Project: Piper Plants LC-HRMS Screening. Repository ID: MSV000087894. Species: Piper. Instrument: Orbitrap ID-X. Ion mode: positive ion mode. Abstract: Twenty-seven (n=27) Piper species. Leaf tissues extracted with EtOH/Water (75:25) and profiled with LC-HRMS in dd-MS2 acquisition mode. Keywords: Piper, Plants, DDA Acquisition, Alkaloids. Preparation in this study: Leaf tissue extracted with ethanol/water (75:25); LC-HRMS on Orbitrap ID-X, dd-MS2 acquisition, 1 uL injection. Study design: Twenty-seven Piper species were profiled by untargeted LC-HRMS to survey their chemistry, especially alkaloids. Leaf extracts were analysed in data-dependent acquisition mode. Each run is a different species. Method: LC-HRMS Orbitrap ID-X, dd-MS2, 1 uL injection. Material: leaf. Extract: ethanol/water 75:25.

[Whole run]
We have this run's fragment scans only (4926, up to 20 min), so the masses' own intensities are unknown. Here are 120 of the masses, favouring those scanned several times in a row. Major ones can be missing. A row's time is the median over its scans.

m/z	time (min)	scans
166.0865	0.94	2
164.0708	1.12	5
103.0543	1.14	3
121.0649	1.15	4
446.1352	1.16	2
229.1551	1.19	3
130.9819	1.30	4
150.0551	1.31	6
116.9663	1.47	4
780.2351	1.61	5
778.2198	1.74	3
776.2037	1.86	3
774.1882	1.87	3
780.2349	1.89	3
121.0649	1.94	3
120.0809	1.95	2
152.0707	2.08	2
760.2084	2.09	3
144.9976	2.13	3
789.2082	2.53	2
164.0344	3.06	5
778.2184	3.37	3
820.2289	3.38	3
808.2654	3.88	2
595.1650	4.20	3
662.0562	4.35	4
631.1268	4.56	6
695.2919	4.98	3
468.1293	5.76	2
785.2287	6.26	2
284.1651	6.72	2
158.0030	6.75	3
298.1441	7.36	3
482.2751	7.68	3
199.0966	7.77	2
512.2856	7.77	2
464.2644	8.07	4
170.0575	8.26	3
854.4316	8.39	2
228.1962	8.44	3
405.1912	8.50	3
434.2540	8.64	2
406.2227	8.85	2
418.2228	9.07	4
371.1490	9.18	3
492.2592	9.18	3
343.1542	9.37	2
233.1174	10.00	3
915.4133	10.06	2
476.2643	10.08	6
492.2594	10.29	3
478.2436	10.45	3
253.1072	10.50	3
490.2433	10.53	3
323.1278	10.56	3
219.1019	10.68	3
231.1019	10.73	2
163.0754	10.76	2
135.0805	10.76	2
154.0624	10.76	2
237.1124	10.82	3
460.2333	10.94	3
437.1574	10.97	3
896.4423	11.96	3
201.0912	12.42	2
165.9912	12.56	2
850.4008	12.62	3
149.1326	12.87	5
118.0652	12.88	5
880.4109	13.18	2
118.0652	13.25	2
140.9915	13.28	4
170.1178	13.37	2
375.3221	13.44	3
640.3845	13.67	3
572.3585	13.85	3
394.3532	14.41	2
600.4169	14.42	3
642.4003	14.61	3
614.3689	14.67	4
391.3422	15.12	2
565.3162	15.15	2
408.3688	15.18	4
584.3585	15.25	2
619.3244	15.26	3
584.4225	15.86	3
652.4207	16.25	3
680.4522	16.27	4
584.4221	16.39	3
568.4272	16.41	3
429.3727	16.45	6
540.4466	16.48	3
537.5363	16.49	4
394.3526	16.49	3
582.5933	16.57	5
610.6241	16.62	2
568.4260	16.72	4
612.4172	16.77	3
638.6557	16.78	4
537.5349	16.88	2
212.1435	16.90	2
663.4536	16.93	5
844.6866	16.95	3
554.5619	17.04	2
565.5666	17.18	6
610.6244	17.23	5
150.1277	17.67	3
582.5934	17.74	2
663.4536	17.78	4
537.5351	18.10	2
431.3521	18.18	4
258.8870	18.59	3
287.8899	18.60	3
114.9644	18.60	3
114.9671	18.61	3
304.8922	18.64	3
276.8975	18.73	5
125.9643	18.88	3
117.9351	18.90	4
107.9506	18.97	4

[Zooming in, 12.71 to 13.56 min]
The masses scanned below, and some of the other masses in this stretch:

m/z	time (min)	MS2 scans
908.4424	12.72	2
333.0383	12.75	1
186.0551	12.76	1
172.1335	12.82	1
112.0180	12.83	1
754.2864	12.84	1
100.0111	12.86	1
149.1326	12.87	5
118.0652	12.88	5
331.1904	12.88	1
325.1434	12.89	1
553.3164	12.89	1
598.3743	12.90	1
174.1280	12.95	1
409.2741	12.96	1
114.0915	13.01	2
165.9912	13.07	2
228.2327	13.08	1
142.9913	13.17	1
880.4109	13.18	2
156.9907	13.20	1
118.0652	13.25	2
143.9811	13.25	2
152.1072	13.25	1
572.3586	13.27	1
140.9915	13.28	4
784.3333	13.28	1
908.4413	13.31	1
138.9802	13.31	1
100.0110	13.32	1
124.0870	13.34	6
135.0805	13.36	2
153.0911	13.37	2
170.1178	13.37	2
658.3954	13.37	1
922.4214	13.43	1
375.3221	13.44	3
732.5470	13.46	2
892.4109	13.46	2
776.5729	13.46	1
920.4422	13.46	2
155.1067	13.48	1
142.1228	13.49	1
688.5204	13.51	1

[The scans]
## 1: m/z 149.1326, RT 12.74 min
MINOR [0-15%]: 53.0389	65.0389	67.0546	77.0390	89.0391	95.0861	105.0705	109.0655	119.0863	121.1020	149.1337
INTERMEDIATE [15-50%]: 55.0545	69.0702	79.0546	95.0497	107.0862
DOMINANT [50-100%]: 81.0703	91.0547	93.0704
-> Fragment formulas: 107.0862 C8H11+, 93.0704 C7H9+, 91.0547 C7H7+, 81.0703 C6H9+, 79.0546 C6H7+, 55.0545 C4H7+. Composition C11H17+; not identified further. Confidence 1.00.

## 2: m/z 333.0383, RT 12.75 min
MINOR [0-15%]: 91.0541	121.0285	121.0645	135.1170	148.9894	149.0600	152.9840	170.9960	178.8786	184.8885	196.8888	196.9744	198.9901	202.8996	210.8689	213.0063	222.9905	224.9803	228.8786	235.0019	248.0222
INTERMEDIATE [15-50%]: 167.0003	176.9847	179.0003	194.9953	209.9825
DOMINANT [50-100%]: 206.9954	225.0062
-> By mass alone: 121.0645 C8H9O+. Ranked ion formulas (unconfirmed): C11H13N2O8S+ 0.27. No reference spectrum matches.

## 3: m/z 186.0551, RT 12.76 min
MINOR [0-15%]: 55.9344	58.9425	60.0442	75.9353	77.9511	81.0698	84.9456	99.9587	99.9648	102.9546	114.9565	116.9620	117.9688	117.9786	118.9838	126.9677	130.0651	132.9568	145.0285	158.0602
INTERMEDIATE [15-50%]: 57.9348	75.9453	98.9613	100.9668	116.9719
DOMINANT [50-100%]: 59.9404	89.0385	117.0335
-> Peaks explained: 145.0285 C9H5O2+, 117.0335 C8H5O+, 89.0385 C7H5+. Best ion formula, uncertain: C11H8NO2+. Some main peaks are unassigned, so the spectrum may be mixed.

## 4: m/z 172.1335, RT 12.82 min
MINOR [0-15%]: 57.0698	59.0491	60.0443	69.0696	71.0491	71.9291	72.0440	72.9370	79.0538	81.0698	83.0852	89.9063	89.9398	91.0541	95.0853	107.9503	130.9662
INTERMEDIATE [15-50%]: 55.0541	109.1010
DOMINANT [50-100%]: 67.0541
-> Peaks explained: 109.1010 C8H13+, 67.0541 C5H7+, 55.0541 C4H7+. Composition C9H18NO2+; not identified further. Confidence 0.99.

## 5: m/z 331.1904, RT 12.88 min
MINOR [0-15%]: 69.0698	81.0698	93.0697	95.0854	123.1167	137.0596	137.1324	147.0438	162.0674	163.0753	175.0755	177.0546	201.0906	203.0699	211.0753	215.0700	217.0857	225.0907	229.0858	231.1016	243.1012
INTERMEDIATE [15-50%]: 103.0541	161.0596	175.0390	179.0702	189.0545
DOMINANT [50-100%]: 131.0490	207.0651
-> Fragment formulas: 207.0651 C11H11O4+, 189.0545 C11H9O3+, 179.0702 C10H11O3+, 161.0596 C10H9O2+, 131.0490 C9H7O+, 103.0541 C8H7+. Composition C20H27O4+; not identified further. Confidence 0.99.

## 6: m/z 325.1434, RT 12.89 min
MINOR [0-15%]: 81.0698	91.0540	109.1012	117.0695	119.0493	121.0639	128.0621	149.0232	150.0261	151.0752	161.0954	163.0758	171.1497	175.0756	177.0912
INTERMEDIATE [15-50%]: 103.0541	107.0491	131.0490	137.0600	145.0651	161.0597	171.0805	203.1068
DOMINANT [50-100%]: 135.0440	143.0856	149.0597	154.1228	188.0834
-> Tentatively Licarin, CC=Cc1cc(OC)c2c(c1)C(C)C(c1ccc3c(c1)OCO3)O2 or a related isomer (C20H20O4, [M+H]+). Confidence 0.51.
Ranked candidates for C20H20O4 [M+H]+:
0.33 Licarin, CC=Cc1cc(OC)c2c(c1)C(C)C(c1ccc3c(c1)OCO3)O2
0.03 CC=Cc1cc(OC)c2c(c1)C(C)C(c1ccc3cc1OCO3)O2
0.64 something else

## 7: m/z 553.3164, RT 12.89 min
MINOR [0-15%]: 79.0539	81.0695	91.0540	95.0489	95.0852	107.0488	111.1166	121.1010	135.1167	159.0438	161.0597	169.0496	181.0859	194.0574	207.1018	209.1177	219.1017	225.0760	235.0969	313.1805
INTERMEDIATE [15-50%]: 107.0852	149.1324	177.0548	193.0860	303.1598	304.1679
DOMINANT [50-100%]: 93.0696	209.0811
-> Peaks explained: 209.0811 C11H13O4+, 93.0696 C7H9+. Best ion formula, uncertain: C33H45O7+. Confidence 0.66.

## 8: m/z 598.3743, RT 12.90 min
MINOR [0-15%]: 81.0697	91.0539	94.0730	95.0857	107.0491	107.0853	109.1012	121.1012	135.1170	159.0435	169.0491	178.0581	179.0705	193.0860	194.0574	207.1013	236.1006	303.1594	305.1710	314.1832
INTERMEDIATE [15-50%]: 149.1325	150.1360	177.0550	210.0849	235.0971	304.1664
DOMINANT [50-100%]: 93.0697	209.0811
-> Best ion formula, uncertain: C35H52NO7+. Confidence 0.59.

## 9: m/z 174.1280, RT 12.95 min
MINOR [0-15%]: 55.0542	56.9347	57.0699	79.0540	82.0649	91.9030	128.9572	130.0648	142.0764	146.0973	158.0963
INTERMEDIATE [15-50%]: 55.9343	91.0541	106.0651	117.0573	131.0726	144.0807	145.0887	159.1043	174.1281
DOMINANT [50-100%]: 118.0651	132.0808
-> Fragment formulas: 144.0807 C10H10N+, 132.0808 C9H10N+, 118.0651 C8H8N+, 106.0651 C7H8N+, 91.0541 C7H7+, 57.0699 C4H9+. Level 2: 2,2,4-Trimethyl-1,2-dihydroquinoline | C12H15N | [M+H]+ | CC1=CC(C)(C)Nc2ccccc21. Compound class: Organoheterocyclic compounds > Quinolines and derivatives.

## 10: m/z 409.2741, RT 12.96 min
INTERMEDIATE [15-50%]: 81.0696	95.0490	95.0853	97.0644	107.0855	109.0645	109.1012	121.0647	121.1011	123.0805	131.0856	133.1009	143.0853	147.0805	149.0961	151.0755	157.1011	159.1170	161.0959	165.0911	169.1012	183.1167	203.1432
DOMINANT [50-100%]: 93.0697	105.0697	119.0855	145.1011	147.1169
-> Fragments: 165.0911 C10H13O2+, 147.1169 C11H15+, 145.1011 C11H13+, 119.0855 C9H11+, 105.0697 C8H9+, 93.0697 C7H9+. Composition C27H37O3+; not identified further. Confidence 0.99. Likely class: Prenol lipids.

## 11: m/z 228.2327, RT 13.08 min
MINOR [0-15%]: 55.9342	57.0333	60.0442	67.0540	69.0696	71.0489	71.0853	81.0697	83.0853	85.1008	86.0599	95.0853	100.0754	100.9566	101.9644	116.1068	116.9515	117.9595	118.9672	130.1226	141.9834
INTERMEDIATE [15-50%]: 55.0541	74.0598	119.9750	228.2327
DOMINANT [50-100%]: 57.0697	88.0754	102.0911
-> Fragment formulas: 102.0911 C5H12NO+, 88.0754 C4H10NO+, 57.0697 C4H9+. Tetradecanamide, CCCCCCCCCCCCCC(N)=O or a close isomer (C14H29NO, [M+H]+). Confidence 0.90. Likely class: Fatty Acyls.

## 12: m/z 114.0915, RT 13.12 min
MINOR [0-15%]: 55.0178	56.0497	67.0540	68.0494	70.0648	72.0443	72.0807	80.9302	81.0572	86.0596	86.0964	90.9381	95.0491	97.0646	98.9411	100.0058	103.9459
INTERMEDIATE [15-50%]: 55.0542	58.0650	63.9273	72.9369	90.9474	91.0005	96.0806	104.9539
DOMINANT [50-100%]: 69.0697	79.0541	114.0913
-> Composition C6H12NO+; not identified further. Confidence 1.00.

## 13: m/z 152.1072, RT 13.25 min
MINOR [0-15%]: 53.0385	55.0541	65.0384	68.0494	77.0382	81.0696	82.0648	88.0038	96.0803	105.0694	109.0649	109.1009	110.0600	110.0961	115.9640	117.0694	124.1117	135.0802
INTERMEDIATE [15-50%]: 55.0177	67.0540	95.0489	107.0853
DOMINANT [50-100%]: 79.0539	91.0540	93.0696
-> Assigned product ions: 93.0696 C7H9+, 91.0540 C7H7+, 79.0539 C6H7+. Composition C9H14NO+; not identified further. Confidence 1.00.

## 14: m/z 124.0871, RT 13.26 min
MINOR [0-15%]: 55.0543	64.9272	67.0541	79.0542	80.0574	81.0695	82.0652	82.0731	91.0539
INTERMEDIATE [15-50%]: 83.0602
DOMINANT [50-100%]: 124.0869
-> Assigned ions: 83.0602 C4H7N2+, 55.0543 C4H7+. Composition C6H10N3+; not identified further. Confidence 1.00.

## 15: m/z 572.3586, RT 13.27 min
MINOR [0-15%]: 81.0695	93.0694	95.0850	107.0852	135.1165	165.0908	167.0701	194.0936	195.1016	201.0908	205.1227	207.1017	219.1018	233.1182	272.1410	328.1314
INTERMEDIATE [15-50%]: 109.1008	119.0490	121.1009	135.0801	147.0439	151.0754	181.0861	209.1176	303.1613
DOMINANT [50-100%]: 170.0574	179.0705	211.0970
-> Assigned ions: 211.0970 C11H15O4+, 209.1176 C12H17O3+, 181.0861 C10H13O3+, 179.0705 C10H11O3+, 147.0439 C9H7O2+, 109.1008 C8H13+. Best ion formula, uncertain: C33H50NO7+. Confidence 0.63.

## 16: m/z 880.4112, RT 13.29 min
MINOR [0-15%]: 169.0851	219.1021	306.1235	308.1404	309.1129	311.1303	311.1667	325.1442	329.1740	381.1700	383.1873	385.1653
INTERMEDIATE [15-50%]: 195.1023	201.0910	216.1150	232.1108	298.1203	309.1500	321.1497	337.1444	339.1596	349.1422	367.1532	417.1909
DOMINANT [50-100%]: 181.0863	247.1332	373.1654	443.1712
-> Formula: undetermined. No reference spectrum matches.

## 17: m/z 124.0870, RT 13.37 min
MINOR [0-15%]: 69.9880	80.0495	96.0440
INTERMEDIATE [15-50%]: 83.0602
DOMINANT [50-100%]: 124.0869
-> Peaks explained: 83.0602 C4H7N2+, 80.0495 C5H6N+. Composition C6H10N3+; not identified further. Confidence 1.00.

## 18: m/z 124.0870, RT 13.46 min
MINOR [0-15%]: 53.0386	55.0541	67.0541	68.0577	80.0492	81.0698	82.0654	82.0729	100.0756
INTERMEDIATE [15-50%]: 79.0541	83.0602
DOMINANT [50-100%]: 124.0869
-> Peaks explained: 83.0602 C4H7N2+, 82.0654 C5H8N+, 67.0541 C5H7+, 55.0541 C4H7+. Composition C6H10N3+; not identified further. Confidence 1.00.

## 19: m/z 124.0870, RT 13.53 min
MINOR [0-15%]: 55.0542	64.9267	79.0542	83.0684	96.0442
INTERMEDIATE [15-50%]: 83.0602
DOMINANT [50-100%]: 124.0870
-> Fragment formulas: 83.0602 C4H7N2+, 55.0542 C4H7+. Composition C6H10N3+; not identified further. Confidence 1.00.

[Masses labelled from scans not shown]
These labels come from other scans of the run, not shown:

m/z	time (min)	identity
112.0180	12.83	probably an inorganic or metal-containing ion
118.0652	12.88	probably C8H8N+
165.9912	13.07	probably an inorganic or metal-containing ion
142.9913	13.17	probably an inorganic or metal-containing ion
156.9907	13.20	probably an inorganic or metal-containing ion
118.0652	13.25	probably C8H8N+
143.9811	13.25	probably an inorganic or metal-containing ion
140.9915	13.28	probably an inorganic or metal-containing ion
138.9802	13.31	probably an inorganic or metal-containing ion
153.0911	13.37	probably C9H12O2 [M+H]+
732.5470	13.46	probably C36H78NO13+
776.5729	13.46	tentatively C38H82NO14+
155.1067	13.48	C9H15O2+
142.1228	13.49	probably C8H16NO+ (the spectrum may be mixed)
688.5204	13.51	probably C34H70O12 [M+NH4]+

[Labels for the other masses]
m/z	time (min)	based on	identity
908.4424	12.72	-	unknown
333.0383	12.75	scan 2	unknown
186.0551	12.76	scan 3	tentatively C11H8NO2+ (the spectrum may be mixed)
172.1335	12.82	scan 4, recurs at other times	C9H18NO2+ (perhaps background, or a peak's tail)
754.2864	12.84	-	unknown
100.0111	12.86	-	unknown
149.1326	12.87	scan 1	C11H17+
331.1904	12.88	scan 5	C20H27O4+
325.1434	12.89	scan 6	tentatively Licarin or an isomer, C20H20O4 [M+H]+
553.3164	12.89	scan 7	tentatively C33H45O7+
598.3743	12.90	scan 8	tentatively C35H52NO7+
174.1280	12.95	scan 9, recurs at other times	putatively 2,2,4-Trimethyl-1,2-dihydroquinoline, C12H15N [M+H]+, usually a lab contaminant (perhaps background, or a peak's tail)
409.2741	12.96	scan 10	C27H37O3+
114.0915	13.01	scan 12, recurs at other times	C6H12NO+ (perhaps background, or a peak's tail)
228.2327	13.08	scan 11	Tetradecanamide or an isomer, C14H29NO [M+H]+, usually a lab contaminant
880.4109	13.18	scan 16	unknown
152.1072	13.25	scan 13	C9H14NO+
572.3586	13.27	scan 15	tentatively C33H50NO7+
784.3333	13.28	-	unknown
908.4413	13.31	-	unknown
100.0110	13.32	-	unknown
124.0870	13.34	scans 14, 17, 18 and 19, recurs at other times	C6H10N3+ (perhaps background, or a peak's tail)
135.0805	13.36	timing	probably [M+H-H2O]+ of the molecule that gives 153.0911 (C9H12O2)
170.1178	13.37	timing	probably [M+NH4]+ of the molecule that gives 153.0911 (C9H12O2)
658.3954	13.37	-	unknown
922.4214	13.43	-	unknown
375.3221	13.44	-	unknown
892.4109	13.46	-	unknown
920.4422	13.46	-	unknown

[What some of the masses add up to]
- At 13.37 min, 3 masses probably come from one molecule, C9H12O2: 153.0911 [M+H]+, 170.1178 [M+NH4]+ and 135.0805 [M+H-H2O]+.